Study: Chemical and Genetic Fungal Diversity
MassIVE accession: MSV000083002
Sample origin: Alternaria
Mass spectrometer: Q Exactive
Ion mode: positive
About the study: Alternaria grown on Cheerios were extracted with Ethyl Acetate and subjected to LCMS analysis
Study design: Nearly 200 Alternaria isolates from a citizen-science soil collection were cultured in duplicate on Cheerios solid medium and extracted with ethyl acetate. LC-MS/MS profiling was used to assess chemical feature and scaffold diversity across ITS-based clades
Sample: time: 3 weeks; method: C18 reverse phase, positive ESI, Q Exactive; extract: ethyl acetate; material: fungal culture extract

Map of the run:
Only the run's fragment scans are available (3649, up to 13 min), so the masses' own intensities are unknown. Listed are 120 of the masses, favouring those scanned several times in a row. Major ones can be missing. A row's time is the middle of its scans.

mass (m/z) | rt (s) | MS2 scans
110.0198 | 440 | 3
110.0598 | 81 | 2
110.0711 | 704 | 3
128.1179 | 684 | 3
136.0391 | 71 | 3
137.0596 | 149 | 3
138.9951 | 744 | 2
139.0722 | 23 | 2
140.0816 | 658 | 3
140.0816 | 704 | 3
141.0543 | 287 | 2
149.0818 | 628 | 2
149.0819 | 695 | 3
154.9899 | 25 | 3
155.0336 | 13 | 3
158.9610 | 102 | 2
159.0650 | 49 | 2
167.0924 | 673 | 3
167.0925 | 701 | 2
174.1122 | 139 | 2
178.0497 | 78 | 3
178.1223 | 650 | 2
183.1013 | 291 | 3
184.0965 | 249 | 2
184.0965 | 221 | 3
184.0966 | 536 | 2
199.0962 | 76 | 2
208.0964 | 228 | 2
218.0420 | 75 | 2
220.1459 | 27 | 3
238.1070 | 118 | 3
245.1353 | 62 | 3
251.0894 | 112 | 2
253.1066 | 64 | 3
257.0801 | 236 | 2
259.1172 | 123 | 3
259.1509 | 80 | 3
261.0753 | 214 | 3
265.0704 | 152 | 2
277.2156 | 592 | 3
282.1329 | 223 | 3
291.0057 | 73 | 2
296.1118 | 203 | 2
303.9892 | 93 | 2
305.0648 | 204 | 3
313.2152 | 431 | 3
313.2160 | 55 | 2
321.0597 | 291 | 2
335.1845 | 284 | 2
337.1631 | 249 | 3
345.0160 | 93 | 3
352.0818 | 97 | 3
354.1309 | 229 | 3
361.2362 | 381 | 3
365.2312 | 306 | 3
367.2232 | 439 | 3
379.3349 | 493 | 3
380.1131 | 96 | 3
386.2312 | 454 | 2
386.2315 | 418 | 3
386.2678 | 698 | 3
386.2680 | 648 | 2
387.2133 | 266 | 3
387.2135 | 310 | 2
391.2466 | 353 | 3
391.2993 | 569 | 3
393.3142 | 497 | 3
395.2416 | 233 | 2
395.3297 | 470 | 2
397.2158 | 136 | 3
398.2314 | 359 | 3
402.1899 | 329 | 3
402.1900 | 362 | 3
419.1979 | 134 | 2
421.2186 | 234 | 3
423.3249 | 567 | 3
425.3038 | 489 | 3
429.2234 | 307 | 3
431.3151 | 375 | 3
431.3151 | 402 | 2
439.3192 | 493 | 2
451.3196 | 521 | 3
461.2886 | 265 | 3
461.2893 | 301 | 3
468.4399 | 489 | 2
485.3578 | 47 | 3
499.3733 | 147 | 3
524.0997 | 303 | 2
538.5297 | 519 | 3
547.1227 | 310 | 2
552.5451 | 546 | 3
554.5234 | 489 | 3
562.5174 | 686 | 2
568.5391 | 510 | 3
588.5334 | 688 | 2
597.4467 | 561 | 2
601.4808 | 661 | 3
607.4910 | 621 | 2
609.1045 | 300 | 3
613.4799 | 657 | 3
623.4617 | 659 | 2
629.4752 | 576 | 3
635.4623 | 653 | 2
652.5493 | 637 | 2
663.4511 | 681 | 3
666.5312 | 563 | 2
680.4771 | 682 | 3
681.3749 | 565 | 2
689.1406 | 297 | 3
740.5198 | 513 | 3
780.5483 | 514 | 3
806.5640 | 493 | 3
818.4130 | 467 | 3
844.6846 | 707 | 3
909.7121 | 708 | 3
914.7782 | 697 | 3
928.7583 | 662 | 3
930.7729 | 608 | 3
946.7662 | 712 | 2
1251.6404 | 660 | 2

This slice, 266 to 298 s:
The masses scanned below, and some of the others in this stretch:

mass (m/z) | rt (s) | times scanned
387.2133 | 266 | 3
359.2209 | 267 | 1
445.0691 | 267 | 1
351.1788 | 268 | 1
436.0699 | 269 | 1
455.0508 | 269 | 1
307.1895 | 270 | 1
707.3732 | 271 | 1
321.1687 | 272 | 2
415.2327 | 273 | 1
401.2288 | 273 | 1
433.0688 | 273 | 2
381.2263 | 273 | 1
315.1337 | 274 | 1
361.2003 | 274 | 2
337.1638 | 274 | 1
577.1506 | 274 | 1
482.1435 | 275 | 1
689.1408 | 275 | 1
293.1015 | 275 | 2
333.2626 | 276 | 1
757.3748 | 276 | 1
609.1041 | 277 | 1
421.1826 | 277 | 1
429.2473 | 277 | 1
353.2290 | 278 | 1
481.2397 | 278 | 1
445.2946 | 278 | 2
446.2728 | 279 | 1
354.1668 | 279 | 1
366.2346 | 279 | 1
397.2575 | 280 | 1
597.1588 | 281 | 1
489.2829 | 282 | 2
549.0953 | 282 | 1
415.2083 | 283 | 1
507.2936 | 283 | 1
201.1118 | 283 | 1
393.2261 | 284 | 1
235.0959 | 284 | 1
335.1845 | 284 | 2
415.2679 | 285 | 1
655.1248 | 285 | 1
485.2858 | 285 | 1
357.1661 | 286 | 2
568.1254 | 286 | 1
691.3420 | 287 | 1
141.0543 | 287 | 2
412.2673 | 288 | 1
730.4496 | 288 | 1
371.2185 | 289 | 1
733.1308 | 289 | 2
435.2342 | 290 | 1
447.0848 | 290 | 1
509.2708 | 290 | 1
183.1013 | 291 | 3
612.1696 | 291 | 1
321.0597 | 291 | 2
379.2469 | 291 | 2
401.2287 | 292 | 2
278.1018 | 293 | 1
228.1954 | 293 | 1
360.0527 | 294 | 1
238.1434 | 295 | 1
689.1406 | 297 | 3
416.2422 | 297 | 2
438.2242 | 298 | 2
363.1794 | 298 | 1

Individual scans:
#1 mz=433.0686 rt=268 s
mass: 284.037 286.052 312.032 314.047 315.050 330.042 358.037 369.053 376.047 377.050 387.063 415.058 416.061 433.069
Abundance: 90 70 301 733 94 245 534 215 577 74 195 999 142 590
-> Probably not a sample metabolite as such: iron adduct ion, FeC18H21N2O7+. (p = 0.57)

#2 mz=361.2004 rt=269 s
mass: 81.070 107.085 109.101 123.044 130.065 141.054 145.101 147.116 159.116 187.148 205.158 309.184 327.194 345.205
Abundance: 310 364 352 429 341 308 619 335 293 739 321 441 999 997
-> The ion is C21H29O5+. (p = 1.00).
Annotated peaks:
205.158 = C14H21O+
187.148 = C14H19+
159.116 = C12H15+
147.116 = C11H15+
145.101 = C11H13+
141.054 = C7H9O3+
123.044 = C7H7O2+
109.101 = C8H13+
107.085 = C8H11+
81.070 = C6H9+

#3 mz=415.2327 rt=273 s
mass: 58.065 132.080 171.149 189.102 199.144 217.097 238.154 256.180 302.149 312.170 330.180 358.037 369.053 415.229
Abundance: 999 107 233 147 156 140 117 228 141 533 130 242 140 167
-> C22H30N4O4, [M+H]+: Tentoxin or an isomer (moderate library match). CC(C)CC1NC(=O)C(C)N(C)C(=O)CNC(=O)C(=Cc2ccccc2)N(C)C1=O. Belongs to Carboxylic acids and derivatives.
Annotated peaks:
415.229 = precursor
330.180 = C18H24N3O3+ (loss of C4H7NO)
312.170 = C18H22N3O2+
302.149 = C16H20N3O3+
256.180 = C16H22N3+
238.154 = C12H20N3O2+
217.097 = C12H13N2O2+
199.144 = C10H19N2O2+
189.102 = C11H13N2O+
171.149 = C9H19N2O+
132.080 = C9H10N+
58.065 = C3H8N+

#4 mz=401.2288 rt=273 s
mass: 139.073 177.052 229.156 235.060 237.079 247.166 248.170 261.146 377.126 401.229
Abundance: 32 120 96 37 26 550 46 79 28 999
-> Likely formula C22H34O5 ([M+Na]+, ion C22H34NaO5+). (p = 0.91). Likely class: Prenol lipids.
Annotated peaks:
401.229 = precursor
261.146 = C14H22NaO3+
247.166 = C14H24NaO2+
229.156 = C14H22NaO+
177.052 = C8H10NaO3+
139.073 = C6H12NaO2+

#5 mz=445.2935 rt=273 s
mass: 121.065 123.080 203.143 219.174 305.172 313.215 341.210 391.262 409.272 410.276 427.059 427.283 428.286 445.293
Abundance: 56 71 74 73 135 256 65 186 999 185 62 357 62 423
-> The ion is C27H41O5+. (p = 1.00).
Annotated peaks:
445.293 = precursor
427.283 = C27H39O4+ (loss of H2O)
409.272 = C27H37O3+ (loss of 2 H2O)
391.262 = C27H35O2+ (loss of 3 H2O)
341.210 = C22H29O3+
313.215 = C21H29O2+
219.174 = C15H23O+
203.143 = C14H19O+
123.080 = C8H11O+
121.065 = C8H9O+

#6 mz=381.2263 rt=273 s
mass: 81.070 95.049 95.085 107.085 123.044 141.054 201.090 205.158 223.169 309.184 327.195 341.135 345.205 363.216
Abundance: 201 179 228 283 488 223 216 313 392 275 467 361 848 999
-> The ion is C21H33O6+. (p = 0.99).
Annotated peaks:
363.216 = C21H31O5+ (loss of H2O)
345.205 = C21H29O4+ (loss of 2 H2O)
327.195 = C21H27O3+ (loss of 3 H2O)
309.184 = C21H25O2+
223.169 = C14H23O2+
205.158 = C14H21O+
201.090 = C13H13O2+
141.054 = C7H9O3+
123.044 = C7H7O2+
107.085 = C8H11+
95.085 = C7H11+
95.049 = C6H7O+
81.070 = C6H9+

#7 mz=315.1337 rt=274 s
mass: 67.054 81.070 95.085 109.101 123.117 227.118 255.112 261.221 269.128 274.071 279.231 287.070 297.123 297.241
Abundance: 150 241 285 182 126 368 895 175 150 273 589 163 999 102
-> Losses from the precursor: H2O to 297.123, CH2O2 to 269.128, C2H4O2 to 255.112. By mass alone: 123.117 C9H15+, 109.101 C8H13+, 95.085 C7H11+, 81.070 C6H9+, 67.054 C5H7+.

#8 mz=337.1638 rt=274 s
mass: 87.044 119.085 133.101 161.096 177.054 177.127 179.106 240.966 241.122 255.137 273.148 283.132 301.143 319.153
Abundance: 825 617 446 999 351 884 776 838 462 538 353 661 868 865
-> Likely formula C18H24O6 ([M+H]+, ion C18H25O6+). (p = 0.75).
Annotated peaks:
319.153 = C18H23O5+ (loss of H2O)
301.143 = C18H21O4+ (loss of 2 H2O)
283.132 = C18H19O3+ (loss of 3 H2O)
273.148 = C17H21O3+ (loss of CH2O2 + H2O)
255.137 = C17H19O2+
241.122 = C16H17O2+
179.106 = C11H15O2+
177.127 = C12H17O+
177.054 = C10H9O3+
161.096 = C11H13O+
133.101 = C10H13+
119.085 = C9H11+
87.044 = C4H7O2+
Possible structures for C18H24O6 [M+H]+ (probability):
Dihydrotetrodecamycin, CC1OC(=O)C2=C1OC1C(O)C3(O)CCCCC3C(C)(C2=O)C1C: 5%
CC(CCC(=O)O)C1=CCC2(C)OC3=C(CC12)C(=O)C(O)CC3O (in silico): 3%
other: 92%

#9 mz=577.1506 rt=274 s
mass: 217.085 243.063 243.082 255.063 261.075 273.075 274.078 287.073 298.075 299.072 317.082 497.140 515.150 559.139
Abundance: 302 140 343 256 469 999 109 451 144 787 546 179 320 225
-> Losses from the precursor: H2O to 559.139.

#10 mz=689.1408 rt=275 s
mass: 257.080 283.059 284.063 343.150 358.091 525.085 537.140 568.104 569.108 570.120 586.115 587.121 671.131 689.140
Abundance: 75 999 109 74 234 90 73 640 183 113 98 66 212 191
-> Ion formula probably C34H29N2O12S+. (p = 0.56).
Annotated peaks:
689.140 = precursor
671.131 = C34H27N2O11S+ (loss of H2O)
586.115 = C31H24NO9S+
570.120 = C31H24NO8S+
568.104 = C31H22NO8S+
525.085 = C26H21O10S+
358.091 = C18H16NO7+

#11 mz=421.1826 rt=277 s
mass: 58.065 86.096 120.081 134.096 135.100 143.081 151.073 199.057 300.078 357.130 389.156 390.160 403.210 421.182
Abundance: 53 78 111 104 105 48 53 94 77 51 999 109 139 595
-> Losses from the precursor: CH4O to 389.156. By mass alone: 134.096 C9H12N+, 120.081 C8H10N+, 86.096 C5H12N+, 58.065 C3H8N+.

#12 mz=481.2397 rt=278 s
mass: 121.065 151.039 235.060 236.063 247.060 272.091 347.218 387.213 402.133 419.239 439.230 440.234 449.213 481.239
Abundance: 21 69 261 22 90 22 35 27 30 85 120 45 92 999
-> Likely formula C23H38O9 ([M+Na]+, ion C23H38NaO9+). (p = 0.87).
Annotated peaks:
481.239 = precursor
449.213 = C22H34NaO8+ (loss of CH4O)
439.230 = C21H36NaO8+ (loss of C2H2O)
419.239 = C22H36NaO6+ (loss of CH2O3)
387.213 = C21H32NaO5+ (loss of C2H6O4)
347.218 = C19H32NaO4+
247.060 = C13H11O5+
235.060 = C12H11O5+
151.039 = C8H7O3+
121.065 = C8H9O+

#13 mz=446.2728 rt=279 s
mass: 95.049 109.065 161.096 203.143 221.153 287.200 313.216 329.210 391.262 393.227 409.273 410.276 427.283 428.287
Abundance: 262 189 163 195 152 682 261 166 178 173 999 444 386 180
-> By mass alone: 109.065 C7H9O+, 95.049 C6H7O+.

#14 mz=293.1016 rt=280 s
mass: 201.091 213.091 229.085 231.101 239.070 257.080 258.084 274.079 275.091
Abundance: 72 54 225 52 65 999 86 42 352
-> Tentative: Altenuene (C15H16O6, [M+H]+), COc1cc(O)c2c(c1)C1=CC(O)C(O)CC1(C)OC2=O, or a close isomer. Class: Organoheterocyclic compounds / Benzopyrans.
Annotated peaks:
275.091 = C15H15O5+ (loss of H2O)
257.080 = C15H13O4+ (loss of 2 H2O)
239.070 = C15H11O3+ (loss of 3 H2O)
231.101 = C14H15O3+ (loss of CH2O3)
229.085 = C14H13O3+ (loss of CH2O2 + H2O)
213.091 = C14H13O2+ (loss of CH4O4)
201.091 = C13H13O2+ (loss of C2H4O4)

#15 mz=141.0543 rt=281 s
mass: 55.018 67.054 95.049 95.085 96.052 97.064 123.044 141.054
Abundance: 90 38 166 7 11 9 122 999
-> The ion is C7H9O3+. (p = 1.00).
Annotated peaks:
141.054 = precursor
123.044 = C7H7O2+ (loss of H2O)
97.064 = C6H9O+ (loss of CO2)
95.049 = C6H7O+ (loss of CH2O2)
67.054 = C5H7+ (loss of C2H2O3)
55.018 = C3H3O+ (loss of C4H6O2)

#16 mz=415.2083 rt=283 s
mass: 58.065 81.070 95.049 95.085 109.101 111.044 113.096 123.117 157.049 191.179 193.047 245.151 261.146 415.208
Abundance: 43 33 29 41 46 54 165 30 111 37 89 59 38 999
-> The ion is C22H32NaO6+. (p = 0.91).
Annotated peaks:
415.208 = precursor
261.146 = C14H22NaO3+
245.151 = C14H22NaO2+
193.047 = C8H10NaO4+
191.179 = C14H23+
157.049 = C7H9O4+
123.117 = C9H15+
113.096 = C7H13O+
111.044 = C6H7O2+
109.101 = C8H13+
95.085 = C7H11+
95.049 = C6H7O+
81.070 = C6H9+

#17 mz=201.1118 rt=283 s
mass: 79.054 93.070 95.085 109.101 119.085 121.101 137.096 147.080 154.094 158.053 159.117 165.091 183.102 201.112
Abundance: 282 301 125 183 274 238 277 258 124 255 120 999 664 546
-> The ion is C10H17O4+. (p = 1.00).
Annotated peaks:
201.112 = precursor
183.102 = C10H15O3+ (loss of H2O)
165.091 = C10H13O2+ (loss of 2 H2O)
147.080 = C10H11O+ (loss of 3 H2O)
137.096 = C9H13O+ (loss of CH2O2 + H2O)
119.085 = C9H11+
109.101 = C8H13+ (loss of C2H4O4)
95.085 = C7H11+
93.070 = C7H9+
79.054 = C6H7+

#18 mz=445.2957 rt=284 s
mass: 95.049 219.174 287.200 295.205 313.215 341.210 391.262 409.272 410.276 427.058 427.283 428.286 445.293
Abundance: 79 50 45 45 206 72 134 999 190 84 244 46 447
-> Likely formula C27H40O5 ([M+H]+, ion C27H41O5+). (p = 0.91).
Annotated peaks:
445.293 = precursor
427.283 = C27H39O4+ (loss of H2O)
409.272 = C27H37O3+ (loss of 2 H2O)
391.262 = C27H35O2+ (loss of 3 H2O)
341.210 = C22H29O3+
313.215 = C21H29O2+
295.205 = C21H27O+
287.200 = C19H27O2+
219.174 = C15H23O+
95.049 = C6H7O+

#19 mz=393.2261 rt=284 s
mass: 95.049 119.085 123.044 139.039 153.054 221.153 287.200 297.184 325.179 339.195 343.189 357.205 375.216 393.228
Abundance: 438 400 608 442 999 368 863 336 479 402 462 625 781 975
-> The ion is C22H33O6+. (p = 1.00).
Annotated peaks:
393.228 = precursor
375.216 = C22H31O5+ (loss of H2O)
357.205 = C22H29O4+ (loss of 2 H2O)
343.189 = C21H27O4+
339.195 = C22H27O3+ (loss of 3 H2O)
325.179 = C21H25O3+
297.184 = C20H25O2+
287.200 = C19H27O2+
221.153 = C14H21O2+
153.054 = C8H9O3+
139.039 = C7H7O3+
123.044 = C7H7O2+
119.085 = C9H11+
95.049 = C6H7O+

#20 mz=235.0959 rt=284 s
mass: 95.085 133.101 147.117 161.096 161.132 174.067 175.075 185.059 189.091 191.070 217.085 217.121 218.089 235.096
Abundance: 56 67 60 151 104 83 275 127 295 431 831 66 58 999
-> Likely formula C13H14O4 ([M+H]+, ion C13H15O4+). (p = 0.83).
Annotated peaks:
235.096 = precursor
217.085 = C13H13O3+ (loss of H2O)
191.070 = C11H11O3+ (loss of C2H4O)
189.091 = C12H13O2+ (loss of CH2O2)
185.059 = C12H9O2+
175.075 = C11H11O2+ (loss of C2H4O2)
161.096 = C11H13O+ (loss of C2H2O3)
147.117 = C11H15+ (loss of C2O4)
133.101 = C10H13+
95.085 = C7H11+

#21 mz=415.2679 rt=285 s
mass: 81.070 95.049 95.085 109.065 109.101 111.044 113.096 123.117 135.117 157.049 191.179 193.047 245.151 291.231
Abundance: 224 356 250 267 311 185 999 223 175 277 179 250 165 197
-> Ion formula probably C22H39O7+. (p = 0.75).
Annotated peaks:
291.231 = C19H31O2+
191.179 = C14H23+
157.049 = C7H9O4+
135.117 = C10H15+
123.117 = C9H15+
113.096 = C7H13O+
111.044 = C6H7O2+
109.101 = C8H13+
109.065 = C7H9O+
95.085 = C7H11+
95.049 = C6H7O+
81.070 = C6H9+

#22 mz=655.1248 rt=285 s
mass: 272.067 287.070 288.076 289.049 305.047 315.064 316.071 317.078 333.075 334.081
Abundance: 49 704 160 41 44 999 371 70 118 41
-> Formula candidates: C29H28NaO16+, score 0.79. Top candidate: [M+Na]+ of C29H28O16. If C29H28NaO16+: assigned ions: 333.075 C20H13O5+, 317.078 C18H14NaO4+, 315.064 C20H11O4+, 305.047 C9H14NaO10+, 287.070 C19H11O3+.

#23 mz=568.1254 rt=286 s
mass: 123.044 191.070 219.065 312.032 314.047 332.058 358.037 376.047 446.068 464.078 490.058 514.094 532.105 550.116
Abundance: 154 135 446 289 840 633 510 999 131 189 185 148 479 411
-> Formula candidates: C22H27NNaO15+, score 0.80; C28H26NO10S+, score 0.16. Top candidate: [M+Na]+ of C22H27NO15. If C22H27NNaO15+: assigned product ions: 550.116 C22H25NNaO14+, 464.078 C18H19NNaO12+, 446.068 C18H17NNaO11+, 376.047 C11H15NNaO12+, 358.037 C11H13NNaO11+, 332.058 C10H15NNaO10+, 314.047 C10H13NNaO9+, 312.032 C10H11NNaO9+, 219.065 C12H11O4+, 191.070 C11H11O3+, 123.044 C7H7O2+. Losses from the precursor: H2O to 550.116, 2 H2O to 532.105, 3 H2O to 514.094.

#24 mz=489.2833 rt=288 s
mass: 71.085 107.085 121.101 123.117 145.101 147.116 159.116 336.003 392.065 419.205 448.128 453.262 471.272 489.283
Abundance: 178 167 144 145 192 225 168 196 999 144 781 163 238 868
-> Ion formula probably C28H41O7+. (p = 0.63).
Annotated peaks:
489.283 = precursor
471.272 = C28H39O6+ (loss of H2O)
453.262 = C28H37O5+ (loss of 2 H2O)
419.205 = C23H31O7+ (loss of C5H10)
159.116 = C12H15+
147.116 = C11H15+
145.101 = C11H13+
123.117 = C9H15+
107.085 = C8H11+
71.085 = C5H11+

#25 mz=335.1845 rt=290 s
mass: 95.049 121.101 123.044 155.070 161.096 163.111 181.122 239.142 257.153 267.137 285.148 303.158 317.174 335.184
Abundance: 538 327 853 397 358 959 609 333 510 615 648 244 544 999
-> The ion is C19H27O5+. (p = 1.00).
Annotated peaks:
335.184 = precursor
317.174 = C19H25O4+ (loss of H2O)
303.158 = C18H23O4+ (loss of CH4O)
285.148 = C18H21O3+
267.137 = C18H19O2+
257.153 = C17H21O2+ (loss of C2H6O3)
239.142 = C17H19O+
181.122 = C11H17O2+
163.111 = C11H15O+
161.096 = C11H13O+
155.070 = C8H11O3+
123.044 = C7H7O2+
95.049 = C6H7O+

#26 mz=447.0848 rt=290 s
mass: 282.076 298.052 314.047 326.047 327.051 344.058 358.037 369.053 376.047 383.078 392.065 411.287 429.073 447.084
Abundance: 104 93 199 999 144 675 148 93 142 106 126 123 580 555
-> Likely formula C20H18N2O8S ([M+H]+, ion C20H19N2O8S+). (p = 0.98). Likely class: Carboxylic acids and derivatives.
Annotated peaks:
447.084 = precursor
429.073 = C20H17N2O7S+ (loss of H2O)
392.065 = C17H16N2O7S+•
376.047 = C17H14NO7S+ (loss of C3H5NO)
369.053 = C18H13N2O5S+ (loss of C2H6O3)
358.037 = C17H12NO6S+ (loss of C3H7NO2)
344.058 = C17H14NO5S+
326.047 = C17H12NO4S+
314.047 = C16H12NO4S+
298.052 = C16H12NO3S+
282.076 = C16H12NO4+

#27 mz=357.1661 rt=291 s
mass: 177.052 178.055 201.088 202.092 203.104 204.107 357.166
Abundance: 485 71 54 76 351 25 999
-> Likely formula C19H26O5 ([M+Na]+, ion C19H26NaO5+). (p = 0.91).
Annotated peaks:
357.166 = precursor
203.104 = C11H16NaO2+
201.088 = C11H14NaO2+
177.052 = C8H10NaO3+

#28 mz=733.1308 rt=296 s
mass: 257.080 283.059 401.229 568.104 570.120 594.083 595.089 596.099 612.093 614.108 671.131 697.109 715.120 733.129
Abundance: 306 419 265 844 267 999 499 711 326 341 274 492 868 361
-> Losses from the precursor: H2O to 715.120, 2 H2O to 697.109.

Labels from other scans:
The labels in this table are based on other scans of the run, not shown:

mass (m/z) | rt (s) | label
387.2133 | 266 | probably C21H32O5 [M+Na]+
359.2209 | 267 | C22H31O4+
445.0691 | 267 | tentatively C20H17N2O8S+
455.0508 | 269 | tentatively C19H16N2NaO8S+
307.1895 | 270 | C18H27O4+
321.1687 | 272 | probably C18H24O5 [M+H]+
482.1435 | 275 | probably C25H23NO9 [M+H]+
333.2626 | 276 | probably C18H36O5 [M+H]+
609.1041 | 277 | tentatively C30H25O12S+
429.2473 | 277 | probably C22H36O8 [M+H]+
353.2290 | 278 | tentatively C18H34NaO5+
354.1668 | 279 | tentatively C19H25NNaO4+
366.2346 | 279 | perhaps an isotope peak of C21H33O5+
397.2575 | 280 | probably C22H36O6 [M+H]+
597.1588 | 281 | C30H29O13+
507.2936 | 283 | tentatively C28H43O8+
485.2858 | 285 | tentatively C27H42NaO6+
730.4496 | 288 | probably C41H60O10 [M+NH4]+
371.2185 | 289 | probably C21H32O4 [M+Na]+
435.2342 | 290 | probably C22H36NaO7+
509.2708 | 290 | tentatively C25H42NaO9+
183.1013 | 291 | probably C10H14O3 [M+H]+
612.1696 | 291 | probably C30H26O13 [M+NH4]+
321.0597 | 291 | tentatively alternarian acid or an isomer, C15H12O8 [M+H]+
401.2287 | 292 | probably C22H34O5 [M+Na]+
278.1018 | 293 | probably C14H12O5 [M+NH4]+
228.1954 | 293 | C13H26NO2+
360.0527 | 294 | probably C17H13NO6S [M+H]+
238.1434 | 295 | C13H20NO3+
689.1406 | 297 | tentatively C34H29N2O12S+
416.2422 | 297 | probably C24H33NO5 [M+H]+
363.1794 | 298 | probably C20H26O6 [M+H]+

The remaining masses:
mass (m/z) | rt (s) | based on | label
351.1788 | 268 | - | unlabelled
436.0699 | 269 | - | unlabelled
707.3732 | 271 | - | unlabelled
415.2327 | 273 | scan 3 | tentatively Tentoxin or an isomer, C22H30N4O4 [M+H]+
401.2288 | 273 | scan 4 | probably C22H34O5 [M+Na]+
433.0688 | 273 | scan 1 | probably an iron adduct ion
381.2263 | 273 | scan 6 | C21H33O6+
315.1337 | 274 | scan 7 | unlabelled
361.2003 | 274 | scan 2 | C21H29O5+
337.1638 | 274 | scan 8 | probably C18H24O6 [M+H]+
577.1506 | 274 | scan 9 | unlabelled
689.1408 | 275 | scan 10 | tentatively C34H29N2O12S+
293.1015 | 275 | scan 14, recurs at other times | tentatively Altenuene or an isomer, C15H16O6 [M+H]+ (perhaps background, or a peak's tail)
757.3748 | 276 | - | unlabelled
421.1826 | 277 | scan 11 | unlabelled
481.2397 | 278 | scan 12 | probably C23H38O9 [M+Na]+
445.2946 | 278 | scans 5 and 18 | probably C27H40O5 [M+H]+
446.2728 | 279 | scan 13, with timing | probably [M+NH4]+ of the molecule that gives 429.2473 (C22H36O8)
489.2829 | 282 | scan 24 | tentatively C28H41O7+
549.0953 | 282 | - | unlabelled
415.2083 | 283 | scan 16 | C22H32NaO6+
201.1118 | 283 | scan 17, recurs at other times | C10H17O4+ (perhaps background, or a peak's tail)
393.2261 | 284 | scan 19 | C22H33O6+
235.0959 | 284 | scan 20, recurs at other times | probably C13H14O4 [M+H]+ (perhaps background, or a peak's tail)
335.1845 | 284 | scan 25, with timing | probably [M+H]+ of the molecule that gives 357.1661 (C19H26O5)
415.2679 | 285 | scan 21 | tentatively C22H39O7+
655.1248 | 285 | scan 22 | unlabelled
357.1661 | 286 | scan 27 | probably C19H26O5 [M+Na]+
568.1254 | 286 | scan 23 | unlabelled
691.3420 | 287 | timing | probably [2M+Na]+ of the molecule that gives 357.1661 (C19H26O5)
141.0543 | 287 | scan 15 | C7H9O3+
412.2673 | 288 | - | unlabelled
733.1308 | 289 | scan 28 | unlabelled
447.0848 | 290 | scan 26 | probably C20H18N2O8S [M+H]+
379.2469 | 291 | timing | probably [M+H]+ of the molecule that gives 401.2287 (C22H34O5)
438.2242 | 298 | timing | probably [M+Na]+ of the molecule that gives 416.2422 (C24H33NO5)

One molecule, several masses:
- At 277 s, 2 masses probably come from one molecule, C22H36O8: 429.2473 [M+H]+ and 446.2728 [M+NH4]+.
- At 286 s, 3 masses probably come from one molecule, C19H26O5: 357.1661 [M+Na]+, 335.1845 [M+H]+ and 691.3420 [2M+Na]+.
- At 292 s, 2 masses probably come from one molecule, C22H34O5: 401.2287 [M+Na]+ and 379.2469 [M+H]+.
- At 297 s, 2 masses probably come from one molecule, C24H33NO5: 416.2422 [M+H]+ and 438.2242 [M+Na]+.